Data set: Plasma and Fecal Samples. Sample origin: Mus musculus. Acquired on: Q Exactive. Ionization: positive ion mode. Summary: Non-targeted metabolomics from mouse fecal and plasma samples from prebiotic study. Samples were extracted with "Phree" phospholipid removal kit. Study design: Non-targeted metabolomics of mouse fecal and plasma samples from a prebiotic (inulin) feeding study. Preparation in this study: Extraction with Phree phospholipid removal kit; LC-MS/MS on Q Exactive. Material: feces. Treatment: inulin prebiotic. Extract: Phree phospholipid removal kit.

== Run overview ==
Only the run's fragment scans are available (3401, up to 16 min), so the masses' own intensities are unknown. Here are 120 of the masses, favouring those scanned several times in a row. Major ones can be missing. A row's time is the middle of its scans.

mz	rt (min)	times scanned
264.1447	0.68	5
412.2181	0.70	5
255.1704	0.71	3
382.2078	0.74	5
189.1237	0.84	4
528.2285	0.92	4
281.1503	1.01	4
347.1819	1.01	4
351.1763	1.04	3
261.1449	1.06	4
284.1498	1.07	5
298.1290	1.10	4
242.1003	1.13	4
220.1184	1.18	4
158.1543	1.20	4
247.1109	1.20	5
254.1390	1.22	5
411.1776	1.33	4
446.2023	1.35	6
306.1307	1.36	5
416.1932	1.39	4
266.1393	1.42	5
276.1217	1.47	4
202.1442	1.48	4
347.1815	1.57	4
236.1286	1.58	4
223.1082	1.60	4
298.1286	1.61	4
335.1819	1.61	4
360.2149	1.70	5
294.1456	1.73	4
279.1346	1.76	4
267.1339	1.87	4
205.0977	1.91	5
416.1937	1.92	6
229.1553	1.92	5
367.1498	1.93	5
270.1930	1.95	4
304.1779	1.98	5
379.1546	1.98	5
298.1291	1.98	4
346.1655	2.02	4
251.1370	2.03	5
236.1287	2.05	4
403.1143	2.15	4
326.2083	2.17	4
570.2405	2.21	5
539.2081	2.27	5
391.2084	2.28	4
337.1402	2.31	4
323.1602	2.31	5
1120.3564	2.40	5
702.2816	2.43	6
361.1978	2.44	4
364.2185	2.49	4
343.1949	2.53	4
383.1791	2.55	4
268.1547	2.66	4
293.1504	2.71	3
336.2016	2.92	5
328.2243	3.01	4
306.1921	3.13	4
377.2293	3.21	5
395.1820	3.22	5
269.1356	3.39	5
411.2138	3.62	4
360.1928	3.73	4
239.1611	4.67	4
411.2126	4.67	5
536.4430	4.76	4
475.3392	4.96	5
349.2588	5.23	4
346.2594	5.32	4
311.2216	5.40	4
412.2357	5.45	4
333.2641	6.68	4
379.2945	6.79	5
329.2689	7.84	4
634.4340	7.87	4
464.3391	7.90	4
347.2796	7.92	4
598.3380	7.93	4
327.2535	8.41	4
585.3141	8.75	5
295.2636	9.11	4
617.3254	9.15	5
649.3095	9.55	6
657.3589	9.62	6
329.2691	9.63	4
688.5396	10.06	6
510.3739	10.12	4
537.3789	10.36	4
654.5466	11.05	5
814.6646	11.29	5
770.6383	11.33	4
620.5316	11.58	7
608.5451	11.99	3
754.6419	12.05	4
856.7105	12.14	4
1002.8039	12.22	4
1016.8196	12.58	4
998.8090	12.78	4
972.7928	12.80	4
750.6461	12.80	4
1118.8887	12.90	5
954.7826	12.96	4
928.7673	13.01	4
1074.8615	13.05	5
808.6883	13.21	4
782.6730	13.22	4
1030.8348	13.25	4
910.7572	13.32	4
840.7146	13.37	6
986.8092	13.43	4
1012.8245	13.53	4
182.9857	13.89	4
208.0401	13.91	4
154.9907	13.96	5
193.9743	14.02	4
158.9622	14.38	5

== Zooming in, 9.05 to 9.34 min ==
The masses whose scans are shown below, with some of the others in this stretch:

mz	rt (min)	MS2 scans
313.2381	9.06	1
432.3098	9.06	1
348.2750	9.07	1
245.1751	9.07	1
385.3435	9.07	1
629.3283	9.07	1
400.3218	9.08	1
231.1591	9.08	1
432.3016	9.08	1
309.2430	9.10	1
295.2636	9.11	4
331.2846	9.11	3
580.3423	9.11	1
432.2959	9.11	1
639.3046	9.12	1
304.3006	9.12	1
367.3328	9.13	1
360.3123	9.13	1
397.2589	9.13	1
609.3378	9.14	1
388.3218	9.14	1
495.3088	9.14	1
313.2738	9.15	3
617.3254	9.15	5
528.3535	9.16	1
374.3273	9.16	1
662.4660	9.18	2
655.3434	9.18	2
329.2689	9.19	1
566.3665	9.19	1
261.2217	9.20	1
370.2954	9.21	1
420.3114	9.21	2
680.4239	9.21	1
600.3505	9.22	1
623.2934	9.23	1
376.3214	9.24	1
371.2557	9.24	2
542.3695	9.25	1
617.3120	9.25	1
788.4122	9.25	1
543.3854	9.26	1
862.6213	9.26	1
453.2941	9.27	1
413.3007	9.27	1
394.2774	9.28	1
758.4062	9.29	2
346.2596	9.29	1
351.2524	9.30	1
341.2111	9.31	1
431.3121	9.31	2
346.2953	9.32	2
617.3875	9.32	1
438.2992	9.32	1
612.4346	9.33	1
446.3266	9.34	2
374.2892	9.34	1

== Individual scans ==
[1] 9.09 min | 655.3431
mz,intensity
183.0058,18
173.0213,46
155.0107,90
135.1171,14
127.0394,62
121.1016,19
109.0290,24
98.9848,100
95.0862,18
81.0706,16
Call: Tentatively the lipid PI 21:1 (C30H55O13P, [M+H]+).
Fragment ions: 183.0058: C4H8O6P+; 173.0213: C3H10O6P+; 155.0107: C3H8O5P+; 135.1171: C10H15+; 127.0394: C6H7O3+; 121.1016: C9H13+; 109.0290: C6H5O2+; 98.9848: H4O4P+; 95.0862: C7H11+; 81.0706: C6H9+

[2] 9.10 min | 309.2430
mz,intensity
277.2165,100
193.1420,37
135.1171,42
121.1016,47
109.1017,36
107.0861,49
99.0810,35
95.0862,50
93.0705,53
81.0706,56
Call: Ion formula C19H33O3+; adduct and structure open. Class: Fatty Acyls.
Fragment ions: 277.2165: C18H29O2+ loss of CH4O; 135.1171: C10H15+; 121.1016: C9H13+; 109.1017: C8H13+; 107.0861: C8H11+; 99.0810: C6H11O+; 95.0862: C7H11+; 93.0705: C7H9+; 81.0706: C6H9+

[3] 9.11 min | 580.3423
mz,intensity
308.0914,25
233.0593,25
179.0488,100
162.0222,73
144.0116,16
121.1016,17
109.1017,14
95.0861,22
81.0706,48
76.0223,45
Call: C30H50N3O6S+; most likely C30H49N3O6S as [M+H]+. No structure assigned. Class: Carboxylic acids and derivatives.
Chance of each structure for C30H49N3O6S [M+H]+: CC(C)=CCCC(C)=CCCC(C)=CCCC(C)=CCSCC(NC(=O)CCC(N)C(=O)O)C(=O)NCC(=O)O, p=0.47; CC(C)=CCCC(C)=CCCC(C)=CCCC(C)=CCNC(CCC(=O)NC(CS)C(=O)NCC(=O)O)C(=O)O, p=0.14; none of these, p=0.39
Fragment ions: 162.0222: C5H8NO3S+; 144.0116: C5H6NO2S+; 121.1016: C9H13+; 109.1017: C8H13+; 95.0861: C7H11+; 81.0706: C6H9+; 76.0223: C2H6NS+

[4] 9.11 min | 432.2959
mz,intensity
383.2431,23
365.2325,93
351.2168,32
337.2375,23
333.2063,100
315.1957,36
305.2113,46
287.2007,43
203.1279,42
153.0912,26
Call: C22H42NO7+; most likely C22H38O7 as [M+NH4]+. No structure assigned.
Fragment ions: 383.2431: C21H35O6+; 365.2325: C21H33O5+; 351.2168: C20H31O5+; 337.2375: C20H33O4+; 333.2063: C20H29O4+; 315.1957: C20H27O3+; 305.2113: C19H29O3+; 287.2007: C19H27O2+; 203.1279: C10H19O4+; 153.0912: C9H13O2+

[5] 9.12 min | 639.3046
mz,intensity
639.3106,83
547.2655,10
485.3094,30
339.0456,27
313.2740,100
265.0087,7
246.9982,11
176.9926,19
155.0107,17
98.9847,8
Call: Unassigned.

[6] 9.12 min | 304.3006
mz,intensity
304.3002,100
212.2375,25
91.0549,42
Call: [M]+ of C21H38N: Benzododecinium, CCCCCCCCCCCC[N+](C)(C)Cc1ccccc1, or an isomer much like it. Class: Benzene and substituted derivatives.
Fragment ions: 304.3002: C21H38N+ (precursor); 212.2375: C14H30N+ loss of C7H8; 91.0549: C7H7+

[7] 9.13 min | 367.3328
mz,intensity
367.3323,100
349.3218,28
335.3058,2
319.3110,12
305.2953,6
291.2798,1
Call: Ion formula probably C22H43N2O2+. This ion alone may not settle the call.
Fragment ions: 367.3323: C22H43N2O2+ (precursor); 349.3218: C22H41N2O+ loss of H2O; 335.3058: C21H39N2O+ loss of CH4O; 319.3110: C21H39N2+ loss of CH4O2; 305.2953: C20H37N2+ loss of C2H6O2; 291.2798: C19H35N2+ loss of C3H8O2

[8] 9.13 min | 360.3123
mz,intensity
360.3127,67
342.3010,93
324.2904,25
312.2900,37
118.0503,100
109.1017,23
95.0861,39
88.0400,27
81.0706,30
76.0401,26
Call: C20H42NO4+; most likely C20H41NO4 as [M+H]+. No structure assigned.
Fragment ions: 360.3127: C20H42NO4+ (precursor); 342.3010: C20H40NO3+ loss of H2O; 324.2904: C20H38NO2+ loss of 2 H2O; 312.2900: C19H38NO2+ loss of CH4O2; 118.0503: C4H8NO3+; 109.1017: C8H13+; 95.0861: C7H11+; 88.0400: C3H6NO2+; 81.0706: C6H9+; 76.0401: C2H6NO2+

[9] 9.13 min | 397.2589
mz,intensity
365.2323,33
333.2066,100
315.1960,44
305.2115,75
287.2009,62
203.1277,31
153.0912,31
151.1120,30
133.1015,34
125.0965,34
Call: Comes out with scan 4, and the two masses fit one molecule, C22H38O7, as [M+NH4]+ there and [M+H-H2O]+ here. Without that clue: Ion formula probably C20H38NaO6+. This ion alone may not settle the call.
Fragment ions: 365.2323: C19H34NaO5+ loss of CH4O; 305.2115: C19H29O3+; 287.2009: C19H27O2+; 203.1277: C10H19O4+; 153.0912: C9H13O2+; 151.1120: C10H15O+; 133.1015: C10H13+; 125.0965: C8H13O+

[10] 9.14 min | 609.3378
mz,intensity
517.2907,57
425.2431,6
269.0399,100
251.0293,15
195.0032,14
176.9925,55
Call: Ion formula probably C27H55NaO11P+.
Chance of each structure for C27H55O11P [M+Na]+: CCCCCCCCCCCCCCCCCC(=O)OCC(O)COP(=O)(OCC(O)CO)OCC(O)CO (in silico), p=0.15; none of these, p=0.85
Fragment ions: 517.2907: C24H47NaO8P+ loss of C3H8O3; 251.0293: C6H13NaO7P+; 195.0032: C3H9NaO6P+; 176.9925: C3H7NaO5P+

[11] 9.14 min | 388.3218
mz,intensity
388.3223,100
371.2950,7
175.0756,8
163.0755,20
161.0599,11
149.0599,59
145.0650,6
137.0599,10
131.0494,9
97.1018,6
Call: Ion formula C25H42NO2+; adduct and structure open.
Fragment ions: 388.3223: C25H42NO2+ (precursor); 371.2950: C25H39O2+ loss of NH3; 175.0756: C11H11O2+; 163.0755: C10H11O2+; 161.0599: C10H9O2+; 149.0599: C9H9O2+; 145.0650: C10H9O+; 137.0599: C8H9O2+; 131.0494: C9H7O+; 97.1018: C7H13+

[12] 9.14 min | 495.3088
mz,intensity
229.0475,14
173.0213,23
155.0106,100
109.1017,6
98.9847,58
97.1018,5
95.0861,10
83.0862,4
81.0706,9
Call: C24H48O8P+; most likely C24H47O8P as [M+H]+. No structure assigned. Class: Glycerophospholipids.
Fragment ions: 229.0475: C6H14O7P+; 173.0213: C3H10O6P+; 155.0106: C3H8O5P+; 109.1017: C8H13+; 98.9847: H4O4P+; 97.1018: C7H13+; 95.0861: C7H11+; 83.0862: C6H11+; 81.0706: C6H9+

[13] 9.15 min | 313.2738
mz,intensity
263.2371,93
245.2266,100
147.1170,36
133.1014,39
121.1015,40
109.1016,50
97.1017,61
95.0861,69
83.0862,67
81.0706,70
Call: Ion formula C19H37O3+; adduct and structure open. Class: Fatty Acyls.
Fragment ions: 263.2371: C18H31O+; 245.2266: C18H29+; 147.1170: C11H15+; 133.1014: C10H13+; 121.1015: C9H13+; 109.1016: C8H13+; 97.1017: C7H13+; 95.0861: C7H11+; 83.0862: C6H11+; 81.0706: C6H9+

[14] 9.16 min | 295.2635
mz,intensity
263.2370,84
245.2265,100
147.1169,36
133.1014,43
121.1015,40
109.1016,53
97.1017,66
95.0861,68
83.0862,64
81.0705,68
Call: C19H35O2+; most likely C19H34O2 as [M+H]+. No structure assigned. Class: Fatty Acyls.
Fragment ions: 263.2370: C18H31O+ loss of CH4O; 245.2265: C18H29+; 147.1169: C11H15+; 133.1014: C10H13+; 121.1015: C9H13+; 109.1016: C8H13+; 97.1017: C7H13+; 95.0861: C7H11+; 83.0862: C6H11+; 81.0705: C6H9+

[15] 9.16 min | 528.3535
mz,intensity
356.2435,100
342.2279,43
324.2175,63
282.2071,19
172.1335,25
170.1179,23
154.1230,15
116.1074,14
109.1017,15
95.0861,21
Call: Ranked ion formulas (unconfirmed): C28H50NO8+ 0.79. Assuming C28H50NO8+: peaks explained: 356.2435 C19H34NO5+, 342.2279 C18H32NO5+, 324.2175 C18H30NO4+, 282.2071 C16H28NO3+, 172.1335 C9H18NO2+, 170.1179 C9H16NO2+, 154.1230 C9H16NO+, 116.1074 C6H14NO+, 109.1017 C8H13+, 95.0861 C7H11+.

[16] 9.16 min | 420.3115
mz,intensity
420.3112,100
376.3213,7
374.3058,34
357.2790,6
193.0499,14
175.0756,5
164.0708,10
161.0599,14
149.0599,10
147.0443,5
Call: Ion formula C25H42NO4+; adduct and structure open.
Fragment ions: 420.3112: C25H42NO4+ (precursor); 376.3213: C24H42NO2+ loss of CO2; 374.3058: C24H40NO2+ loss of CH2O2; 357.2790: C24H37O2+ loss of CH5NO2; 193.0499: C10H9O4+; 175.0756: C11H11O2+; 164.0708: C9H10NO2+; 161.0599: C10H9O2+; 149.0599: C9H9O2+; 147.0443: C9H7O2+

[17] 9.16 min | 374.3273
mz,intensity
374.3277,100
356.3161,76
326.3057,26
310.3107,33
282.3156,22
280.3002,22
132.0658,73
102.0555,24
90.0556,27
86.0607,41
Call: C21H44NO4+; most likely C21H43NO4 as [M+H]+. No structure assigned. Class: Carboxylic acids and derivatives.
Chance of each structure for C21H43NO4 [M+H]+: CCCCCCCCCCCCCCCC(O)C(CO)NC(C)C(=O)O (in silico), p=0.20; none of these, p=0.80
Fragment ions: 374.3277: C21H44NO4+ (precursor); 356.3161: C21H42NO3+ loss of H2O; 326.3057: C20H40NO2+ loss of CH4O2; 310.3107: C20H40NO+ loss of CH2O2 + H2O; 282.3156: C19H40N+ loss of C2H4O4; 280.3002: C19H38N+ loss of C2H6O4; 132.0658: C5H10NO3+; 102.0555: C4H8NO2+; 90.0556: C3H8NO2+; 86.0607: C4H8NO+

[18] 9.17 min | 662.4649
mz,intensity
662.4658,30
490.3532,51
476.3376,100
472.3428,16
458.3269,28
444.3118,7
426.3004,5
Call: Ranked ion formulas (unconfirmed): C38H64NO8+ 0.46.

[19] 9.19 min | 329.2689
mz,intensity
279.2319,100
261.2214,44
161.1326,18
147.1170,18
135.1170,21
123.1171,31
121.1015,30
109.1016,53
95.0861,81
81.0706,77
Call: Tentatively the lipid FA 18:1;O2 methyl ester (C19H36O4, [M+H]+).
Fragment ions: 279.2319: C18H31O2+; 261.2214: C18H29O+; 161.1326: C12H17+; 147.1170: C11H15+; 135.1170: C10H15+; 123.1171: C9H15+; 121.1015: C9H13+; 109.1016: C8H13+; 95.0861: C7H11+; 81.0706: C6H9+

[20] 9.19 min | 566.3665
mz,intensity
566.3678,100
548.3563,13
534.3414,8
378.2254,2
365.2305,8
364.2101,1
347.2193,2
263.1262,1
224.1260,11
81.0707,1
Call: Ion formula probably C26H57KNO9+. This ion alone may not settle the call.
Fragment ions: 566.3678: C26H57KNO9+ (precursor); 548.3563: C26H55KNO8+ loss of H2O; 534.3414: C25H53KNO8+ loss of CH4O; 81.0707: C6H9+

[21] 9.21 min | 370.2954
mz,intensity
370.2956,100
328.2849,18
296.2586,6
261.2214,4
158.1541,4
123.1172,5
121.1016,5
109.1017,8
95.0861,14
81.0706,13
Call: Ion formula C21H40NO4+; adduct and structure open.
Fragment ions: 370.2956: C21H40NO4+ (precursor); 328.2849: C19H38NO3+ loss of C2H2O; 296.2586: C18H34NO2+ loss of C3H6O2; 261.2214: C18H29O+; 158.1541: C9H20NO+; 123.1172: C9H15+; 121.1016: C9H13+; 109.1017: C8H13+; 95.0861: C7H11+; 81.0706: C6H9+

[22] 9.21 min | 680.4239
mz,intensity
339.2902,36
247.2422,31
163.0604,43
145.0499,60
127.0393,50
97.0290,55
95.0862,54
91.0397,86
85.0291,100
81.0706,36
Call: Ion formula probably C33H62NO13+.
Fragment ions: 339.2902: C21H39O3+; 247.2422: C18H31+; 163.0604: C6H11O5+; 145.0499: C6H9O4+; 127.0393: C6H7O3+; 97.0290: C5H5O2+; 95.0862: C7H11+; 91.0397: C3H7O3+; 85.0291: C4H5O2+; 81.0706: C6H9+

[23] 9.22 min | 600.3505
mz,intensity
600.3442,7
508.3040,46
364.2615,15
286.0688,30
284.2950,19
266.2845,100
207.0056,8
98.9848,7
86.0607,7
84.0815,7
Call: Formula only (level 4): C27H54NO11P, [M+H]+.
Fragment ions: 508.3040: C24H47NO8P+ loss of C3H8O3; 364.2615: C18H39NO4P+; 286.0688: C8H17NO8P+; 284.2950: C18H38NO+; 266.2845: C18H36N+; 207.0056: C6H8O6P+; 98.9848: H4O4P+; 86.0607: C4H8NO+; 84.0815: C5H10N+

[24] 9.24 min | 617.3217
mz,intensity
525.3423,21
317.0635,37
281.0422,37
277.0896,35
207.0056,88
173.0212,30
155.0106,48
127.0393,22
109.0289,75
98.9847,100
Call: Low-mass fragments fit 127.0393 C6H7O3+, 109.0289 C6H5O2+. Ranked ion formulas (unconfirmed): C29H50N2O10P+ 0.10.

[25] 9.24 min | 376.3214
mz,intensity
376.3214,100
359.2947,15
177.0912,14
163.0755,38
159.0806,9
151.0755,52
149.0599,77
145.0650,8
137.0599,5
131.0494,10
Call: Ion formula C24H42NO2+; adduct and structure open. Class: Carboxylic acids and derivatives.
Fragment ions: 376.3214: C24H42NO2+ (precursor); 359.2947: C24H39O2+ loss of NH3; 177.0912: C11H13O2+; 163.0755: C10H11O2+; 159.0806: C11H11O+; 151.0755: C9H11O2+; 149.0599: C9H9O2+; 145.0650: C10H9O+; 137.0599: C8H9O2+; 131.0494: C9H7O+

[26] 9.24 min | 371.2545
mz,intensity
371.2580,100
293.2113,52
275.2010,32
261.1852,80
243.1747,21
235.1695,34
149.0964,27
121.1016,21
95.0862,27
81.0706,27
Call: Ion formula probably C22H36NaO3+.
Fragment ions: 371.2580: C22H36NaO3+ (precursor); 293.2113: C18H29O3+ loss of C4H7Na; 275.2010: C18H27O2+ loss of C4H9NaO; 261.1852: C17H25O2+; 243.1747: C17H23O+; 235.1695: C15H23O2+; 149.0964: C10H13O+; 121.1016: C9H13+; 95.0862: C7H11+; 81.0706: C6H9+

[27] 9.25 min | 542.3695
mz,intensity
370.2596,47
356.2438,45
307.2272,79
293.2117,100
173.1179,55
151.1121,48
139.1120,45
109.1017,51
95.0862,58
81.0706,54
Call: Ion formula C29H52NO8+; adduct and structure open.
Fragment ions: 370.2596: C20H36NO5+; 356.2438: C19H34NO5+; 307.2272: C19H31O3+; 293.2117: C18H29O3+; 173.1179: C9H17O3+; 151.1121: C10H15O+; 139.1120: C9H15O+; 109.1017: C8H13+; 95.0862: C7H11+; 81.0706: C6H9+

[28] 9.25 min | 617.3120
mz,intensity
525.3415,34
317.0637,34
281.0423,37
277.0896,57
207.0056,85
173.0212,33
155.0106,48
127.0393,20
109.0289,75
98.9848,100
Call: Low-mass fragments fit 127.0393 C6H7O3+, 109.0289 C6H5O2+. Ranked ion formulas (unconfirmed): C28H50NaO13+ 0.11.

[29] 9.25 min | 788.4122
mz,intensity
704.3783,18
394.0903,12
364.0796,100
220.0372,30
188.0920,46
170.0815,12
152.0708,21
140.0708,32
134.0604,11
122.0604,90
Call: Low-mass fragments fit 122.0604 C7H8NO+.

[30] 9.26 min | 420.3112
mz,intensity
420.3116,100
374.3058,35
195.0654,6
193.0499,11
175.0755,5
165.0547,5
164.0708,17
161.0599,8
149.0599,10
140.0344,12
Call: C25H42NO4+; most likely C25H41NO4 as [M+H]+. No structure assigned.
Chance of each structure for C25H41NO4 [M+H]+: CCCCCCCCCCCCCCCC1NC(C(=O)O)Cc2cc(O)c(O)cc21 (in silico), p=0.16; none of these, p=0.84
Fragment ions: 420.3116: C25H42NO4+ (precursor); 374.3058: C24H40NO2+ loss of CH2O2; 195.0654: C10H11O4+; 193.0499: C10H9O4+; 175.0755: C11H11O2+; 165.0547: C9H9O3+; 164.0708: C9H10NO2+; 161.0599: C10H9O2+; 149.0599: C9H9O2+; 140.0344: C6H6NO3+

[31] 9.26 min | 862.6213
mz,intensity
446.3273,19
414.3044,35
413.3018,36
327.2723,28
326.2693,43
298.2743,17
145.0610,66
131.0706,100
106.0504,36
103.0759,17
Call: Ion formula probably C44H85N4O12+. The selected precursor is its M+1 isotope peak.

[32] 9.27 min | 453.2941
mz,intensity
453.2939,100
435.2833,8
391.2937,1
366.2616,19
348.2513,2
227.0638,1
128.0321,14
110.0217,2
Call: C22H42N2NaO6+; most likely C22H42N2O6 as [M+Na]+. No structure assigned. Class: Carboxylic acids and derivatives.
Chance of each structure for C22H42N2O6 [M+Na]+: N-3-hydroxy-13-methyl-hexadecanoyl glycyl-serine, CC(C)CCCCCCCCCCCC(O)CC(=O)NCC(=O)NC(CO)C(=O)O, p=0.44; CCCCCCCCCCCCCCC(O)CC(=O)NCC(=O)NC(CO)C(=O)O (in silico), p=0.05; none of these, p=0.51
Fragment ions: 453.2939: C22H42N2NaO6+ (precursor); 435.2833: C22H40N2NaO5+ loss of H2O; 391.2937: C21H40N2NaO3+ loss of CH2O3; 366.2616: C19H37NNaO4+ loss of C3H5NO2; 348.2513: C19H35NNaO3+; 227.0638: C7H12N2NaO5+; 128.0321: C3H7NNaO3+; 110.0217: C3H5NNaO2+

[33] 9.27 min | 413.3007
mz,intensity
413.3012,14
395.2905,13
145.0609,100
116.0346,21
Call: Ion formula probably C20H46O6P+. Possibly formed in the source.

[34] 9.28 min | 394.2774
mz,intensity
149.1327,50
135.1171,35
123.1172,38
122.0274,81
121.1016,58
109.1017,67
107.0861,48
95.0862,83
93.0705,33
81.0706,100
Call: Tentatively S-geranylgeranyl-cysteine, CC(C)=CCCC(C)=CCCC(C)=CCCC(C)=CCSCC(N)C(=O)O (C23H39NO2S, [M+H]+). Class: Prenol lipids.
Chance of each structure for C23H39NO2S [M+H]+: S-geranylgeranyl-cysteine, CC(C)=CCCC(C)=CCCC(C)=CCCC(C)=CCSCC(N)C(=O)O, p=0.58; CC(C)=CCCC(C)=CCC(C=C(C)CCC=C(C)C)SCC(N)C(=O)O, p=0.06; CC(C)=CCCC(C)=CCCC(C)=CCCC(C)=CCNC(CS)C(=O)O, p=0.05; CC(C)=CCCC(C)=CCCC(C)=CCCC(C)=CCOC(=O)C(N)CS, p=0.03; none of these, p=0.28
Fragment ions: 149.1327: C11H17+; 135.1171: C10H15+; 123.1172: C9H15+; 122.0274: C3H8NO2S+; 121.1016: C9H13+; 109.1017: C8H13+; 107.0861: C8H11+; 95.0862: C7H11+; 93.0705: C7H9+; 81.0706: C6H9+

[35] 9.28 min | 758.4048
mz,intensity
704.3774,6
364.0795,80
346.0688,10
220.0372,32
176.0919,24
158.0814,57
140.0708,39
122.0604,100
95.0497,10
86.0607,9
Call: Low-mass fragments fit 122.0604 C7H8NO+, 95.0497 C6H7O+, 86.0607 C4H8NO+.

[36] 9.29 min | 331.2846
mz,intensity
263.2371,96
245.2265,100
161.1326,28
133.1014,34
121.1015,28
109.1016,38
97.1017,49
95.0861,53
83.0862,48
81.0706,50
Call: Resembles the [M+H]+ spectrum of Neodihydroprotolichesterinic acid (CC1C(=O)OC(CCCCCCCCCC(C)(C)C)C1C(=O)O, m/z 327.2530); the precursor differs by +H4. Ion C19H39O4+, neutral C19H38O4. The scaffold is a hypothesis.
Fragment ions: 263.2371: C18H31O+; 245.2265: C18H29+; 161.1326: C12H17+; 133.1014: C10H13+; 121.1015: C9H13+; 109.1016: C8H13+; 97.1017: C7H13+; 95.0861: C7H11+; 83.0862: C6H11+; 81.0706: C6H9+

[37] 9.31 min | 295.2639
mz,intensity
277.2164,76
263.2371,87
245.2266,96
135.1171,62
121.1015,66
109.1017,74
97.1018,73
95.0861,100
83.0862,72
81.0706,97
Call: Appears at about the same time as scan 36, and the two masses fit one molecule, C19H38O4, as [M+H]+ there and [M+H-2H2O]+ here. The ion is then C19H35O2+.
Fragment ions: 263.2371: C18H31O+ loss of CH4O; 245.2266: C18H29+; 135.1171: C10H15+; 121.1015: C9H13+; 109.1017: C8H13+; 97.1018: C7H13+; 95.0861: C7H11+; 83.0862: C6H11+; 81.0706: C6H9+

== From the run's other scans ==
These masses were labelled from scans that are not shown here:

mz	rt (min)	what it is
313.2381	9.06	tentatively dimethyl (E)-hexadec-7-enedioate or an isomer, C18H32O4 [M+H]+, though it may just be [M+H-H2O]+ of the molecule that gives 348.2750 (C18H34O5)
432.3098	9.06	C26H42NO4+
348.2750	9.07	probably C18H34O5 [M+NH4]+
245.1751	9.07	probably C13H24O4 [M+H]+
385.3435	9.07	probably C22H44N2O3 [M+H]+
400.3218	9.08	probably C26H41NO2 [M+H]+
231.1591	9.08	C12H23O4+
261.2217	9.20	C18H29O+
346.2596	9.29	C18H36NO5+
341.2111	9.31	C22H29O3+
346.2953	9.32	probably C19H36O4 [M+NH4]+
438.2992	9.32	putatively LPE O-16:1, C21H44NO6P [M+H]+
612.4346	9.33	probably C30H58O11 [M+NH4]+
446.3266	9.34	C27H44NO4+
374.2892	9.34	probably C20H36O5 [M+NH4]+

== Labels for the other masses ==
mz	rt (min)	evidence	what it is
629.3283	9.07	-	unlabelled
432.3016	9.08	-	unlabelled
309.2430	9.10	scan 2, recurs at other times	C19H33O3+ (perhaps background, or a peak's tail)
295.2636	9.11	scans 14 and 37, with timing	probably [M+H-2H2O]+ of the molecule that gives 331.2846 (C19H38O4)
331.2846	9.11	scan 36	probably C19H38O4 [M+H]+
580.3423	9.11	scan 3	probably C30H49N3O6S [M+H]+
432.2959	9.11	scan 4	probably C22H38O7 [M+NH4]+
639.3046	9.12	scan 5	unlabelled
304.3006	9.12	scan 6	Benzododecinium or an isomer, C21H38N [M]+, usually a lab contaminant
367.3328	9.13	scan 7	tentatively C22H43N2O2+
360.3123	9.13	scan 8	probably C20H41NO4 [M+H]+
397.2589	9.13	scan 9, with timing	tentatively C20H38NaO6+, though it may just be [M+H-H2O]+ of the molecule that gives 432.2959 (C22H38O7)
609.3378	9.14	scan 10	tentatively C27H55NaO11P+
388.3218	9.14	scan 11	C25H42NO2+
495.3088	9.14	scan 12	probably C24H47O8P [M+H]+
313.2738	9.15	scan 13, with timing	probably [M+H-H2O]+ of the molecule that gives 331.2846 (C19H38O4)
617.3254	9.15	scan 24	unlabelled
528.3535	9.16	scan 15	unlabelled
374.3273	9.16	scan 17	probably C21H43NO4 [M+H]+
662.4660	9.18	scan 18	unlabelled
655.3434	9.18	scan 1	tentatively PI 21:1, C30H55O13P [M+H]+
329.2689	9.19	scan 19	tentatively FA 18:1;O2 methyl ester, C19H36O4 [M+H]+
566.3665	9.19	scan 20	tentatively C26H57KNO9+
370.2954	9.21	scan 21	C21H40NO4+
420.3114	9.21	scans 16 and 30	probably C25H41NO4 [M+H]+
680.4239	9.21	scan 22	tentatively C33H62NO13+
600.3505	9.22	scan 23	probably C27H54NO11P [M+H]+
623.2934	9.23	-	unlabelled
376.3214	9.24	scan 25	C24H42NO2+
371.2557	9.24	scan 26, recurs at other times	tentatively C22H36NaO3+ (perhaps background, or a peak's tail)
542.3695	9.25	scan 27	C29H52NO8+
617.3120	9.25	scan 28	unlabelled
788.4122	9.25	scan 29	unlabelled
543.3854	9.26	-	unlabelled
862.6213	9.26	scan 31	perhaps an isotope peak of C44H85N4O12+
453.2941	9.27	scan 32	probably C22H42N2O6 [M+Na]+
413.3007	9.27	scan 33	tentatively C20H46O6P+
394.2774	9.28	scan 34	tentatively S-geranylgeranyl-cysteine, C23H39NO2S [M+H]+
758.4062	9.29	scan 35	unlabelled
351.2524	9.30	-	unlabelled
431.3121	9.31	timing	probably [M+H]+ of the molecule that gives 453.2941 (C22H42N2O6)
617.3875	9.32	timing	probably [M+Na]+ of the molecule that gives 612.4346 (C30H58O11)

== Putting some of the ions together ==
- At 9.11 min, 3 masses probably come from one molecule, C19H38O4: 331.2846 [M+H]+, 313.2738 [M+H-H2O]+ and 295.2636 [M+H-2H2O]+.
- At 9.27 min, 2 masses probably come from one molecule, C22H42N2O6: 453.2941 [M+Na]+ and 431.3121 [M+H]+.
- At 9.33 min, 2 masses probably come from one molecule, C30H58O11: 612.4346 [M+NH4]+ and 617.3875 [M+Na]+.